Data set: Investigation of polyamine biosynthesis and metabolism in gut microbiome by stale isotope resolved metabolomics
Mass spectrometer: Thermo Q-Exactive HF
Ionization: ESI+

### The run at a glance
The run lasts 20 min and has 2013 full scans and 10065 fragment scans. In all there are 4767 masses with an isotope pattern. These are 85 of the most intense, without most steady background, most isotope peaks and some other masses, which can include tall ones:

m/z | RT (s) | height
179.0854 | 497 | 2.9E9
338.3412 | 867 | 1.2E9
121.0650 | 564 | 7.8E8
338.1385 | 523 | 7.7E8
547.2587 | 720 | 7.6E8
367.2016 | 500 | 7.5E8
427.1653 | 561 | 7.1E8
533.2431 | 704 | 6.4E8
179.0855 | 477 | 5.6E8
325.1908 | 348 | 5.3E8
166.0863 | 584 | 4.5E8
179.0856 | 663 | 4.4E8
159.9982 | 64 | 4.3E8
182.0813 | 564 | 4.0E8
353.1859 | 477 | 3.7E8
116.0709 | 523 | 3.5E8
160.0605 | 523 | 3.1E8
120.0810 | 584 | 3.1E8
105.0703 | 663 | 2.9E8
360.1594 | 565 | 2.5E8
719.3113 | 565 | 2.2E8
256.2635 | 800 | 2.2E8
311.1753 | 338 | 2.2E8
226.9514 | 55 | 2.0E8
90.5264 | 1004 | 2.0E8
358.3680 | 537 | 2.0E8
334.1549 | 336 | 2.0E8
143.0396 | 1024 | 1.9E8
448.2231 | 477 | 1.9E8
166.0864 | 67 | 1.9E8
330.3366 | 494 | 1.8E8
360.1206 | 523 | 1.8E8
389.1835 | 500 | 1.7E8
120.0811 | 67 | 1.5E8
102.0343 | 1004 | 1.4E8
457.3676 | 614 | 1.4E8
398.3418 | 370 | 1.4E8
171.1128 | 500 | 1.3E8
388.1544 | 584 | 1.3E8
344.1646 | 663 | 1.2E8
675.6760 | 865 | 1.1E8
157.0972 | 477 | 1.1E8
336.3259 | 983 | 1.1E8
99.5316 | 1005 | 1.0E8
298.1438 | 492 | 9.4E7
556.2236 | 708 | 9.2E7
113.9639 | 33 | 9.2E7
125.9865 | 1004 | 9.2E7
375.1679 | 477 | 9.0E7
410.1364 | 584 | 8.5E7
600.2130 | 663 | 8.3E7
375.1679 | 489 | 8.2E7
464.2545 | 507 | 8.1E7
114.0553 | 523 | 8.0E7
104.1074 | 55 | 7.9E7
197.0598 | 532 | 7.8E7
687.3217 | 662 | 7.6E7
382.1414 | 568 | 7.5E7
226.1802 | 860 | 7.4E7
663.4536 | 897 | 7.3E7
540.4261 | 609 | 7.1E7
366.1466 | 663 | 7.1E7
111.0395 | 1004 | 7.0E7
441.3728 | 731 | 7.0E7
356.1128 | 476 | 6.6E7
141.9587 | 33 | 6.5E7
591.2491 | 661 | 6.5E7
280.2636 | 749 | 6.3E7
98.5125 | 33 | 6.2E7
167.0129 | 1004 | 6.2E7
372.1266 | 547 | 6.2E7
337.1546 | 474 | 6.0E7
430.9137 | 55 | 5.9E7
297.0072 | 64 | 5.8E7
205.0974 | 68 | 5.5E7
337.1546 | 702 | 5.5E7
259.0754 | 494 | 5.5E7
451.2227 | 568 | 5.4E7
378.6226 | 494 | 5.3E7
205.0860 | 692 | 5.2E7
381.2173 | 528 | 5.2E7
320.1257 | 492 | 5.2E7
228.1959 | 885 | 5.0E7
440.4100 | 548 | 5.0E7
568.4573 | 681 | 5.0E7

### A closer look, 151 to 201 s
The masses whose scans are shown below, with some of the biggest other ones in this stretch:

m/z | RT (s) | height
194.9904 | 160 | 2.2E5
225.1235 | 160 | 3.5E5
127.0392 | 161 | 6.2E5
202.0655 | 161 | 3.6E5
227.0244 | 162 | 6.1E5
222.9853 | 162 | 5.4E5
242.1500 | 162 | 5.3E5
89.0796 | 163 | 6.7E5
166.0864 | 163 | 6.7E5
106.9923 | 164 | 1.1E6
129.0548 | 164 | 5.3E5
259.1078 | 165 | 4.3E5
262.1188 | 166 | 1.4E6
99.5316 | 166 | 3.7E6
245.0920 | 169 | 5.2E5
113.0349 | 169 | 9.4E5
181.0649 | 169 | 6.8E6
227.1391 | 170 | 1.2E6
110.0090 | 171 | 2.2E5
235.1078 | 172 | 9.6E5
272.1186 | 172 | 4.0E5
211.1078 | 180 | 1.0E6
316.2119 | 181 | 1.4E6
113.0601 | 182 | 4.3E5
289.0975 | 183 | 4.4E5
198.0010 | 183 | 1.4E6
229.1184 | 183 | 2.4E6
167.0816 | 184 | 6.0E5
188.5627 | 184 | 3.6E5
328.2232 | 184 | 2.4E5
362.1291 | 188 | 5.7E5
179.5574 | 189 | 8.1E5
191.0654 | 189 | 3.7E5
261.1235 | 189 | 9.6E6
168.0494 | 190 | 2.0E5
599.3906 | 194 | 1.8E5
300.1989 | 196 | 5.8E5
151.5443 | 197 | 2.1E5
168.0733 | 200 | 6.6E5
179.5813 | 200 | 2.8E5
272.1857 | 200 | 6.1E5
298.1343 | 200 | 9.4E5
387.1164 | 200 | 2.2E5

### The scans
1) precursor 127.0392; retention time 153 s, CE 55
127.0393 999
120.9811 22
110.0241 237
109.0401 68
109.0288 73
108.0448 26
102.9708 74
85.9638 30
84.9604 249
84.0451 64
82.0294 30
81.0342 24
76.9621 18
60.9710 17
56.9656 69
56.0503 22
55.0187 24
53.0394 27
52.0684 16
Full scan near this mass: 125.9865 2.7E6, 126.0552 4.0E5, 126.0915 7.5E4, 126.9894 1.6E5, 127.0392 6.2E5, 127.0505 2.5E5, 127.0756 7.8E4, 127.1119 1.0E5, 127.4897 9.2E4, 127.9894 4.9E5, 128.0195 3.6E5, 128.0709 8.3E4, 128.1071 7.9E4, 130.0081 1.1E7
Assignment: The ion is C6H7O3+. A better scan would help confirm this. The spectrum may be mixed.

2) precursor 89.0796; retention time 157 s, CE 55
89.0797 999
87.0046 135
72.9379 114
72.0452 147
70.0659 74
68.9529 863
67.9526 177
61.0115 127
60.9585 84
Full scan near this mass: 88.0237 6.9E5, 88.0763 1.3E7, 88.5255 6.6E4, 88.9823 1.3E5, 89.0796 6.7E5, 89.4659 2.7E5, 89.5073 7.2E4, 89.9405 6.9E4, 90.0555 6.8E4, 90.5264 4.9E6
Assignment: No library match. No formula scored well. The spectrum may be mixed.

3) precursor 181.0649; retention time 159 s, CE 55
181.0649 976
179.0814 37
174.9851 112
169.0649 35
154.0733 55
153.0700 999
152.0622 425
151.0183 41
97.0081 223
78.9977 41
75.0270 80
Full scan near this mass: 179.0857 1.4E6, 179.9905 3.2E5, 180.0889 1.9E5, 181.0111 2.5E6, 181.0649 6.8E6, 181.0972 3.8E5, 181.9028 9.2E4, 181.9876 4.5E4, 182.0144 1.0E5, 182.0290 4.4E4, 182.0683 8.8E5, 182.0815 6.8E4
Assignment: Likely formula C13H8O ([M+H]+, ion C13H9O+). Estimated probability 0.80.
Peak assignments: m/z 181.0649 C13H9O+ precursor; m/z 153.0700 C12H9+ loss of CO; m/z 152.0622 C12H8+•
Ranked candidates for C13H8O [M+H]+: Fluorenone, O=C1c2ccccc2-c2ccccc21 0.41; Phenalen-1-one, O=C1C=Cc2cccc3cccc1c23 0.06; none of these 0.53

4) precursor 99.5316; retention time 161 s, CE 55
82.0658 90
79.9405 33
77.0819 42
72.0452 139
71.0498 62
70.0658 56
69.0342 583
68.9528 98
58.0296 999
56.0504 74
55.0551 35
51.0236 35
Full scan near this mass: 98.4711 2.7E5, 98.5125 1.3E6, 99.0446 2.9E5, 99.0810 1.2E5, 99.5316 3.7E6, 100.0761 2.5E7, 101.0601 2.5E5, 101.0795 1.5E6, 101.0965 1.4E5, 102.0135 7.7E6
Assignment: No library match. No formula scored well. The spectrum may be mixed.

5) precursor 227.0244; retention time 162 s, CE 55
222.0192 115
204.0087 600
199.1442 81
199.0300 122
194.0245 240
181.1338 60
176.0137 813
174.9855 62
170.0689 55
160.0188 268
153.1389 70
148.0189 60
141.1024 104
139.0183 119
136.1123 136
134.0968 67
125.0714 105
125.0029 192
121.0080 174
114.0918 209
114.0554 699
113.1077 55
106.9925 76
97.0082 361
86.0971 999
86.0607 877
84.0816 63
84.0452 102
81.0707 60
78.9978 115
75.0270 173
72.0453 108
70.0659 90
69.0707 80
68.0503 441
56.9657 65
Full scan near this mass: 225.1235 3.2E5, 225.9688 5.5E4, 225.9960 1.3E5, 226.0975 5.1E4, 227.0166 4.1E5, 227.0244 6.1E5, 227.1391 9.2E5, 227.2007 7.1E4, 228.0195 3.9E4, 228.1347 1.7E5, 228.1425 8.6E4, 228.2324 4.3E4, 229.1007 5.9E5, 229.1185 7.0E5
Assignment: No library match. No formula scored well. Small ions: 84.0452 C4H6NO+. The spectrum may be mixed.

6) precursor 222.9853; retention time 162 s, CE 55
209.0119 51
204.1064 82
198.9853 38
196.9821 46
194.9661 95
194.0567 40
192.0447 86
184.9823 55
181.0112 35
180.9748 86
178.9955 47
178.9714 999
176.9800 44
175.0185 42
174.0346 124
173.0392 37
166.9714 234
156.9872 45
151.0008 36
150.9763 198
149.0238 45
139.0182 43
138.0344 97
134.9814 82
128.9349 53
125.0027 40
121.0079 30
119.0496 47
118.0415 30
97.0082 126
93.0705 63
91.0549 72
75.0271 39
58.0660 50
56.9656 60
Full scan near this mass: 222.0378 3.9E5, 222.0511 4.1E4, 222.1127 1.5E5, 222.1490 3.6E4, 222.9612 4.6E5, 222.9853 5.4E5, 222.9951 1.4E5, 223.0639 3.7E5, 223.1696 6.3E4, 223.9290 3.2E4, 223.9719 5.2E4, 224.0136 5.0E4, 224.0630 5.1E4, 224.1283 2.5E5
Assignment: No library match. No formula scored well. The spectrum may be mixed.

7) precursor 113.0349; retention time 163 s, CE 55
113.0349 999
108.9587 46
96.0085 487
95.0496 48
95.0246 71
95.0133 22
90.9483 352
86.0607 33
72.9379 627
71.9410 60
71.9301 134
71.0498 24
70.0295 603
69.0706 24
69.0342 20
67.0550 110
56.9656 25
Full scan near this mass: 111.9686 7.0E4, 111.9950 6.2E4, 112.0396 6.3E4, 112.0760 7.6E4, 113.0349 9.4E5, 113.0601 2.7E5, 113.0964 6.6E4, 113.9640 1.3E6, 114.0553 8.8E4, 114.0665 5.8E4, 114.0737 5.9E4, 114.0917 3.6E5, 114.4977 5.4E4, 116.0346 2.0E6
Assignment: Likely Uracil, O=c1cc[nH]c(=O)[nH]1 (C4H4N2O2, [M+H]+).

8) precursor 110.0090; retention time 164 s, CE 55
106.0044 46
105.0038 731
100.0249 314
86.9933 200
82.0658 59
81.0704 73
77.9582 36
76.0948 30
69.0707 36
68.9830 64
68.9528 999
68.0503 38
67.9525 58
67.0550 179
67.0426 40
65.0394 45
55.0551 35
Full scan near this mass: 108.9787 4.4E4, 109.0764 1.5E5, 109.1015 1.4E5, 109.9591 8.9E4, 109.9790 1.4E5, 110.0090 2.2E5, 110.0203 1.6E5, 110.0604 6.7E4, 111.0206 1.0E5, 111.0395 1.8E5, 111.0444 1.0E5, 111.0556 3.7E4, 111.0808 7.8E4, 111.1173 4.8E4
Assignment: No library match. No formula scored well. The spectrum may be mixed.

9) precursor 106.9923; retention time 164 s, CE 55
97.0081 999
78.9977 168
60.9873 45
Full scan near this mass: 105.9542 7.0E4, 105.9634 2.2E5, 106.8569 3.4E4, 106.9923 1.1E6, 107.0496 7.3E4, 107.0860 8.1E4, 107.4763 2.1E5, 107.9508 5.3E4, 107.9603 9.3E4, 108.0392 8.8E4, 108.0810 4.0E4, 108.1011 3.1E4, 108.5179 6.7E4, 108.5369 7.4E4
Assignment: Reads as aluminium adduct ion (AlCH4O4+). Estimated probability 0.80.

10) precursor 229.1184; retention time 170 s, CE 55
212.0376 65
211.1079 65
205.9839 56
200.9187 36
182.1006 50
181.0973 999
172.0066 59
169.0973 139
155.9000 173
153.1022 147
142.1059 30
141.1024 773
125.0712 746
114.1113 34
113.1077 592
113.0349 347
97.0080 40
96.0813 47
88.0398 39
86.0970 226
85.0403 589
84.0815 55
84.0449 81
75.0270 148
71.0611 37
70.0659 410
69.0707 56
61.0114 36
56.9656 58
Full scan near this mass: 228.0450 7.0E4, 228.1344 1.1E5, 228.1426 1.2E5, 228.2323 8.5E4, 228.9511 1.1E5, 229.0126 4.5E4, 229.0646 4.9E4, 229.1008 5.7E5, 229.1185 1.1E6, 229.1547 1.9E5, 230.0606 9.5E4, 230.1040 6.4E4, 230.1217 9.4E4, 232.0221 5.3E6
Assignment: Likely formula C10H16N2O4 ([M+H]+, ion C10H17N2O4+). Estimated probability 0.97. Class: Carboxylic acids and derivatives.
Peak assignments: m/z 211.1079 C10H15N2O3+ loss of H2O; m/z 181.0973 C9H13N2O2+ loss of CH4O2; m/z 169.0973 C8H13N2O2+ loss of C2H4O2; m/z 153.1022 C8H13N2O+ loss of C2H4O3; m/z 141.1024 C7H13N2O+ loss of C3H4O3; m/z 125.0712 C6H9N2O+ loss of C4H8O3; m/z 113.1077 C6H13N2+ loss of C4H4O4; m/z 113.0349 C4H5N2O2+ loss of C6H12O2; m/z 96.0813 C6H10N+ loss of C4H7NO4; m/z 86.0970 C5H12N+ loss of C5H5NO4; m/z 85.0403 C3H5N2O+ loss of C7H12O3; m/z 84.0815 C5H10N+ loss of C5H7NO4; m/z 84.0449 C4H6NO+ loss of C6H11NO3; m/z 70.0659 C4H8N+ loss of C6H9NO4; m/z 69.0707 C5H9+ loss of C5H8N2O4

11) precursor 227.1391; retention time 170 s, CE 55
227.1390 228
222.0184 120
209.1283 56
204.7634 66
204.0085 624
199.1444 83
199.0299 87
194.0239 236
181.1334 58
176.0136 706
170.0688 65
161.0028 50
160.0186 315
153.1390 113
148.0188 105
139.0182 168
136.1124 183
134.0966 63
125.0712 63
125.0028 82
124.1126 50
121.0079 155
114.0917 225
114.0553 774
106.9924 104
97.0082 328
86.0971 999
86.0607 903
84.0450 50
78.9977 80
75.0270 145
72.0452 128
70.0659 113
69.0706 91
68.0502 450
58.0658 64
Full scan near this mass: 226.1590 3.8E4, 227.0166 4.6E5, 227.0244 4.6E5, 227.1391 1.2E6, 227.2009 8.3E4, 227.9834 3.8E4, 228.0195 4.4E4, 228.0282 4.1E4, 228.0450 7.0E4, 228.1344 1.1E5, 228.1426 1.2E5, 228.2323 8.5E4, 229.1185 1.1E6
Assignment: The ion is C11H19N2O3+. Estimated probability 1.00. Class: Carboxylic acids and derivatives.
Peak assignments: m/z 227.1390 C11H19N2O3+ precursor; m/z 199.1444 C10H19N2O2+ loss of CO; m/z 181.1334 C10H17N2O+ loss of CH2O2; m/z 153.1390 C9H17N2+ loss of C2H2O3; m/z 136.1124 C9H14N+ loss of C2H5NO3; m/z 134.0966 C9H12N+ loss of C2H7NO3; m/z 125.0712 C6H9N2O+ loss of C5H10O2; m/z 124.1126 C8H14N+ loss of C3H5NO3; m/z 114.0917 C6H12NO+ loss of C5H7NO2; m/z 114.0553 C5H8NO2+ loss of C6H11NO; m/z 86.0971 C5H12N+ loss of C6H7NO3; m/z 86.0607 C4H8NO+ loss of C7H11NO2; m/z 84.0450 C4H6NO+ loss of C7H13NO2; m/z 72.0452 C3H6NO+ loss of C8H13NO2; m/z 70.0659 C4H8N+ loss of C7H11NO3; m/z 69.0706 C5H9+ loss of C6H10N2O3; m/z 68.0502 C4H6N+ loss of C7H13NO3; m/z 58.0658 C3H8N+ loss of C8H11NO3
Ranked candidates for C11H18N2O3 [M+H]+: cyclo(L-Leu-L-4-Hyp), CC(C)CC1NC(=O)C2CC(O)CN2C1=O 0.22; cyclo(2-Hydroxy-Pro-Leu), CC(C)CC1NC(=O)C2(O)CCCN2C1=O 0.11; Staphyloamide A, CCC(C)C1NC(=O)C2(O)CCCN2C1=O 0.08; none of these 0.59

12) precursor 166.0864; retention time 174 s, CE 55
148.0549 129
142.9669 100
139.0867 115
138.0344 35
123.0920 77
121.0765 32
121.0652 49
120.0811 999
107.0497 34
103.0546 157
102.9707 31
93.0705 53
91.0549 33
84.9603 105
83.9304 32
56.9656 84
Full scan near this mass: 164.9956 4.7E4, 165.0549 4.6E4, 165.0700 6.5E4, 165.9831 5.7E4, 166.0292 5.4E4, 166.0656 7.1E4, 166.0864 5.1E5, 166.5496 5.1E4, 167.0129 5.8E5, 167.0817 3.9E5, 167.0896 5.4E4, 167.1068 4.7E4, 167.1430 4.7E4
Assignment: The ion is C9H12NO2+. Estimated probability 1.00.
Peak assignments: m/z 121.0652 C8H9O+ loss of CH3NO; m/z 120.0811 C8H10N+ loss of CH2O2; m/z 103.0546 C8H7+ loss of CH5NO2; m/z 93.0705 C7H9+ loss of C2H3NO2
Ranked candidates: Phenylalanine, NC(Cc1ccccc1)C(=O)O as [M+H]+ 0.10; Cinnamic acid, O=C(O)C=Cc1ccccc1 as [M+NH4]+ 0.10; none of these 0.80

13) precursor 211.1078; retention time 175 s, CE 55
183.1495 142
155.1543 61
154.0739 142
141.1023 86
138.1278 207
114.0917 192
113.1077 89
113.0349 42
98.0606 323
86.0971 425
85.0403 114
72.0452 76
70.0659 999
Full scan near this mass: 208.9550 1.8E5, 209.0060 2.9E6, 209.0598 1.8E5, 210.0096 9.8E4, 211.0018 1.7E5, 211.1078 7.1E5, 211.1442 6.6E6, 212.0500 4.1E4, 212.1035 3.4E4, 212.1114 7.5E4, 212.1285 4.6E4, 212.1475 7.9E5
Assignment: Appears at about the same time as scan 10, and the two masses fit one molecule, C10H16N2O4, as [M+H]+ there and [M+H-H2O]+ here. So this ion is probably C10H15N2O3+.
Peak assignments: m/z 154.0739 C7H10N2O2+•; m/z 141.1023 C7H13N2O+ loss of C3H2O2; m/z 114.0917 C6H12NO+ loss of C4H3NO2; m/z 113.1077 C6H13N2+ loss of C4H2O3; m/z 113.0349 C4H5N2O2+ loss of C6H10O; m/z 98.0606 C5H8NO+ loss of C5H7NO2; m/z 86.0971 C5H12N+ loss of C5H3NO3; m/z 85.0403 C3H5N2O+ loss of C7H10O2; m/z 72.0452 C3H6NO+ loss of C7H9NO2; m/z 70.0659 C4H8N+ loss of C6H7NO3
Ranked candidates for C10H14N2O3 [M+H]+: Cyclic-Pro-hyp, O=C1C2CC(O)CN2C(=O)C2CCCN12 0.18; none of these 0.82

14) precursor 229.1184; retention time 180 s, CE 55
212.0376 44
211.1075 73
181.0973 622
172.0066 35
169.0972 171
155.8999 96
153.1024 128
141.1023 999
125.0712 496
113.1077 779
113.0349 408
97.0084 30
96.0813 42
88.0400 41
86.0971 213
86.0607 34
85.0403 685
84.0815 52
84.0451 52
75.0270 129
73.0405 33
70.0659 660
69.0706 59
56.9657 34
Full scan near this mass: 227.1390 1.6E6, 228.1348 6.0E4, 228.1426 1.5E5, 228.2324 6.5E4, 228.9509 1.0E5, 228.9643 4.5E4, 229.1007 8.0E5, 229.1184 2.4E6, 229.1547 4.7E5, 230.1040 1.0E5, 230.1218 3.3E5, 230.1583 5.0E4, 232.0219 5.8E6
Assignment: Likely formula C10H16N2O4 ([M+H]+, ion C10H17N2O4+). Estimated probability 0.97. Class: Carboxylic acids and derivatives.
Peak assignments: m/z 181.0973 C9H13N2O2+ loss of CH4O2; m/z 169.0972 C8H13N2O2+ loss of C2H4O2; m/z 153.1024 C8H13N2O+ loss of C2H4O3; m/z 141.1023 C7H13N2O+ loss of C3H4O3; m/z 125.0712 C6H9N2O+ loss of C4H8O3; m/z 113.1077 C6H13N2+ loss of C4H4O4; m/z 113.0349 C4H5N2O2+ loss of C6H12O2; m/z 96.0813 C6H10N+ loss of C4H7NO4; m/z 88.0400 C3H6NO2+ loss of C7H11NO2; m/z 86.0971 C5H12N+ loss of C5H5NO4; m/z 85.0403 C3H5N2O+ loss of C7H12O3; m/z 84.0815 C5H10N+ loss of C5H7NO4; m/z 84.0451 C4H6NO+ loss of C6H11NO3; m/z 70.0659 C4H8N+ loss of C6H9NO4; m/z 69.0706 C5H9+ loss of C5H8N2O4

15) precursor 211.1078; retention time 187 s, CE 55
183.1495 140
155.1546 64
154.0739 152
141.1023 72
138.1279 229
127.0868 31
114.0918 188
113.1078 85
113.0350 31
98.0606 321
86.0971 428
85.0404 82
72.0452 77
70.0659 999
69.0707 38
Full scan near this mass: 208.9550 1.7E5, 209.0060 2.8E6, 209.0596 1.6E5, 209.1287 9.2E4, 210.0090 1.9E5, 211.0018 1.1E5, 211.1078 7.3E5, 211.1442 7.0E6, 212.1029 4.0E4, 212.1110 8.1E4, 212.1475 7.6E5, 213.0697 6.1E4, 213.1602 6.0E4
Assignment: This mass peaks at the same time as that of scan 10, and together they fit one molecule, C10H16N2O4, as [M+H]+ there and [M+H-H2O]+ here. The ion is then C10H15N2O3+.
Peak assignments: m/z 154.0739 C7H10N2O2+•; m/z 141.1023 C7H13N2O+ loss of C3H2O2; m/z 114.0918 C6H12NO+ loss of C4H3NO2; m/z 113.1078 C6H13N2+ loss of C4H2O3; m/z 98.0606 C5H8NO+ loss of C5H7NO2; m/z 86.0971 C5H12N+ loss of C5H3NO3; m/z 85.0404 C3H5N2O+ loss of C7H10O2; m/z 72.0452 C3H6NO+ loss of C7H9NO2; m/z 70.0659 C4H8N+ loss of C6H7NO3
Ranked candidates for C10H14N2O3 [M+H]+: Cyclic-Pro-hyp, O=C1C2CC(O)CN2C(=O)C2CCCN12 0.18; none of these 0.82

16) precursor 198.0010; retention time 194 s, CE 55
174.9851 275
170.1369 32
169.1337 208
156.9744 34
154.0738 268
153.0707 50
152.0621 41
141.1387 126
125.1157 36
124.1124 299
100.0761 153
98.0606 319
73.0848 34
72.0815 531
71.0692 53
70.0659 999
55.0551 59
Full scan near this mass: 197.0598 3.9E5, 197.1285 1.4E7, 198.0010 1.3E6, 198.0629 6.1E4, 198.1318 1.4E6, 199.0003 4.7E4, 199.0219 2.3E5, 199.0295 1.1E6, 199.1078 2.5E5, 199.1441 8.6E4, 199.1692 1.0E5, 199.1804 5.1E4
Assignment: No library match. No formula scored well. The spectrum may be mixed.

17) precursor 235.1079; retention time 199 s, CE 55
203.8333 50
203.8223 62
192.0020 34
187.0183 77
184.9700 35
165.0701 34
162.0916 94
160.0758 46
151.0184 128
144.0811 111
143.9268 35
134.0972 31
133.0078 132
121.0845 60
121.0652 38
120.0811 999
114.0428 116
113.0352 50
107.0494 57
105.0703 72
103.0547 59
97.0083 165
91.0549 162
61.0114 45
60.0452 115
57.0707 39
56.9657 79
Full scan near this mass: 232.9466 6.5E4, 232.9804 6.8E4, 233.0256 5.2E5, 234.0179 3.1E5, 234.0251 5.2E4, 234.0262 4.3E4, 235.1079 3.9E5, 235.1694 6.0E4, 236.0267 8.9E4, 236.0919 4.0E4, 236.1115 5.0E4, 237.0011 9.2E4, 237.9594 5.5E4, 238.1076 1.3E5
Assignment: [M+H]+ of C12H14N2O3; a weak lead is CYCLO(-PHE-SER), O=C1NC(Cc2ccccc2)C(=O)NC1CO or something close to it. Estimated probability 0.51. Class: Carboxylic acids and derivatives.
Peak assignments: m/z 162.0916 C10H12NO+ loss of C2H3NO2; m/z 160.0758 C10H10NO+ loss of C2H5NO2; m/z 144.0811 C10H10N+ loss of C2H5NO3; m/z 120.0811 C8H10N+ loss of C4H5NO3; m/z 113.0352 C4H5N2O2+ loss of C8H10O; m/z 107.0494 C7H7O+ loss of C5H8N2O2; m/z 105.0703 C8H9+ loss of C4H6N2O3; m/z 103.0547 C8H7+ loss of C4H8N2O3; m/z 91.0549 C7H7+ loss of C5H8N2O3; m/z 60.0452 C2H6NO+ loss of C10H9NO2

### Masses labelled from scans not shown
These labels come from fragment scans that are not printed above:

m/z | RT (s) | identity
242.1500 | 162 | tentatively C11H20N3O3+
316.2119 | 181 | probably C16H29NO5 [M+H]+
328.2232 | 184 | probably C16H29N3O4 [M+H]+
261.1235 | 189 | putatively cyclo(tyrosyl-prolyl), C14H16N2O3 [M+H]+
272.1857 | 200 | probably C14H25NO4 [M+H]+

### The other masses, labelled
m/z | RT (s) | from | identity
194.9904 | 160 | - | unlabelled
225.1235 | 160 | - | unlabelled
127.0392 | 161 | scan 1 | probably C6H7O3+ (the spectrum may be mixed)
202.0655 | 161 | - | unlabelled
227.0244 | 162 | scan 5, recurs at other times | unlabelled (perhaps background, or a peak's tail)
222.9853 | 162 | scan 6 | unlabelled
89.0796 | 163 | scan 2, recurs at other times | unlabelled (perhaps background, or a peak's tail)
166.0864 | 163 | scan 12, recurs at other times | C9H12NO2+ (perhaps background, or a peak's tail)
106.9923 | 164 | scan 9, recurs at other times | probably an aluminium adduct ion (perhaps background, or a peak's tail)
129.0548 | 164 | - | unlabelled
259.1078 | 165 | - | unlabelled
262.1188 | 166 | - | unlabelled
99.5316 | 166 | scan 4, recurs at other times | unlabelled (perhaps background, or a peak's tail)
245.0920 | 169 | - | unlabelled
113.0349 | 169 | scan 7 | likely Uracil, C4H4N2O2 [M+H]+
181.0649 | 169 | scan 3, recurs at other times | probably C13H8O [M+H]+ (perhaps background, or a peak's tail)
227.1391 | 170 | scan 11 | C11H19N2O3+
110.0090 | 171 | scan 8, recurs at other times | unlabelled (perhaps background, or a peak's tail)
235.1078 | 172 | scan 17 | tentatively CYCLO(-PHE-SER) or an isomer, C12H14N2O3 [M+H]+
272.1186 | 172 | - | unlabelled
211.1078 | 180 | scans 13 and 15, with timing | probably [M+H-H2O]+ of the molecule that gives 229.1184 (C10H16N2O4)
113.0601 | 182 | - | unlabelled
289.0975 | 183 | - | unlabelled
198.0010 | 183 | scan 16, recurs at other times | unlabelled (perhaps background, or a peak's tail)
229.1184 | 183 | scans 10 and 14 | probably C10H16N2O4 [M+H]+
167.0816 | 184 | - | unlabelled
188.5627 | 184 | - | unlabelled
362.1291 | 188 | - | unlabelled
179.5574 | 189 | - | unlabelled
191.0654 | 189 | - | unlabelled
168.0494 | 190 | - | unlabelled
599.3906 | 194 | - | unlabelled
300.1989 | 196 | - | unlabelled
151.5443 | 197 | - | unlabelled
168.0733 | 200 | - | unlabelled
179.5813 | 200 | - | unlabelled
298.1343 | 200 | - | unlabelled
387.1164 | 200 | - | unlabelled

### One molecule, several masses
- At 183 s, 2 masses probably come from one molecule, C10H16N2O4: 229.1184 [M+H]+ and 211.1078 [M+H-H2O]+.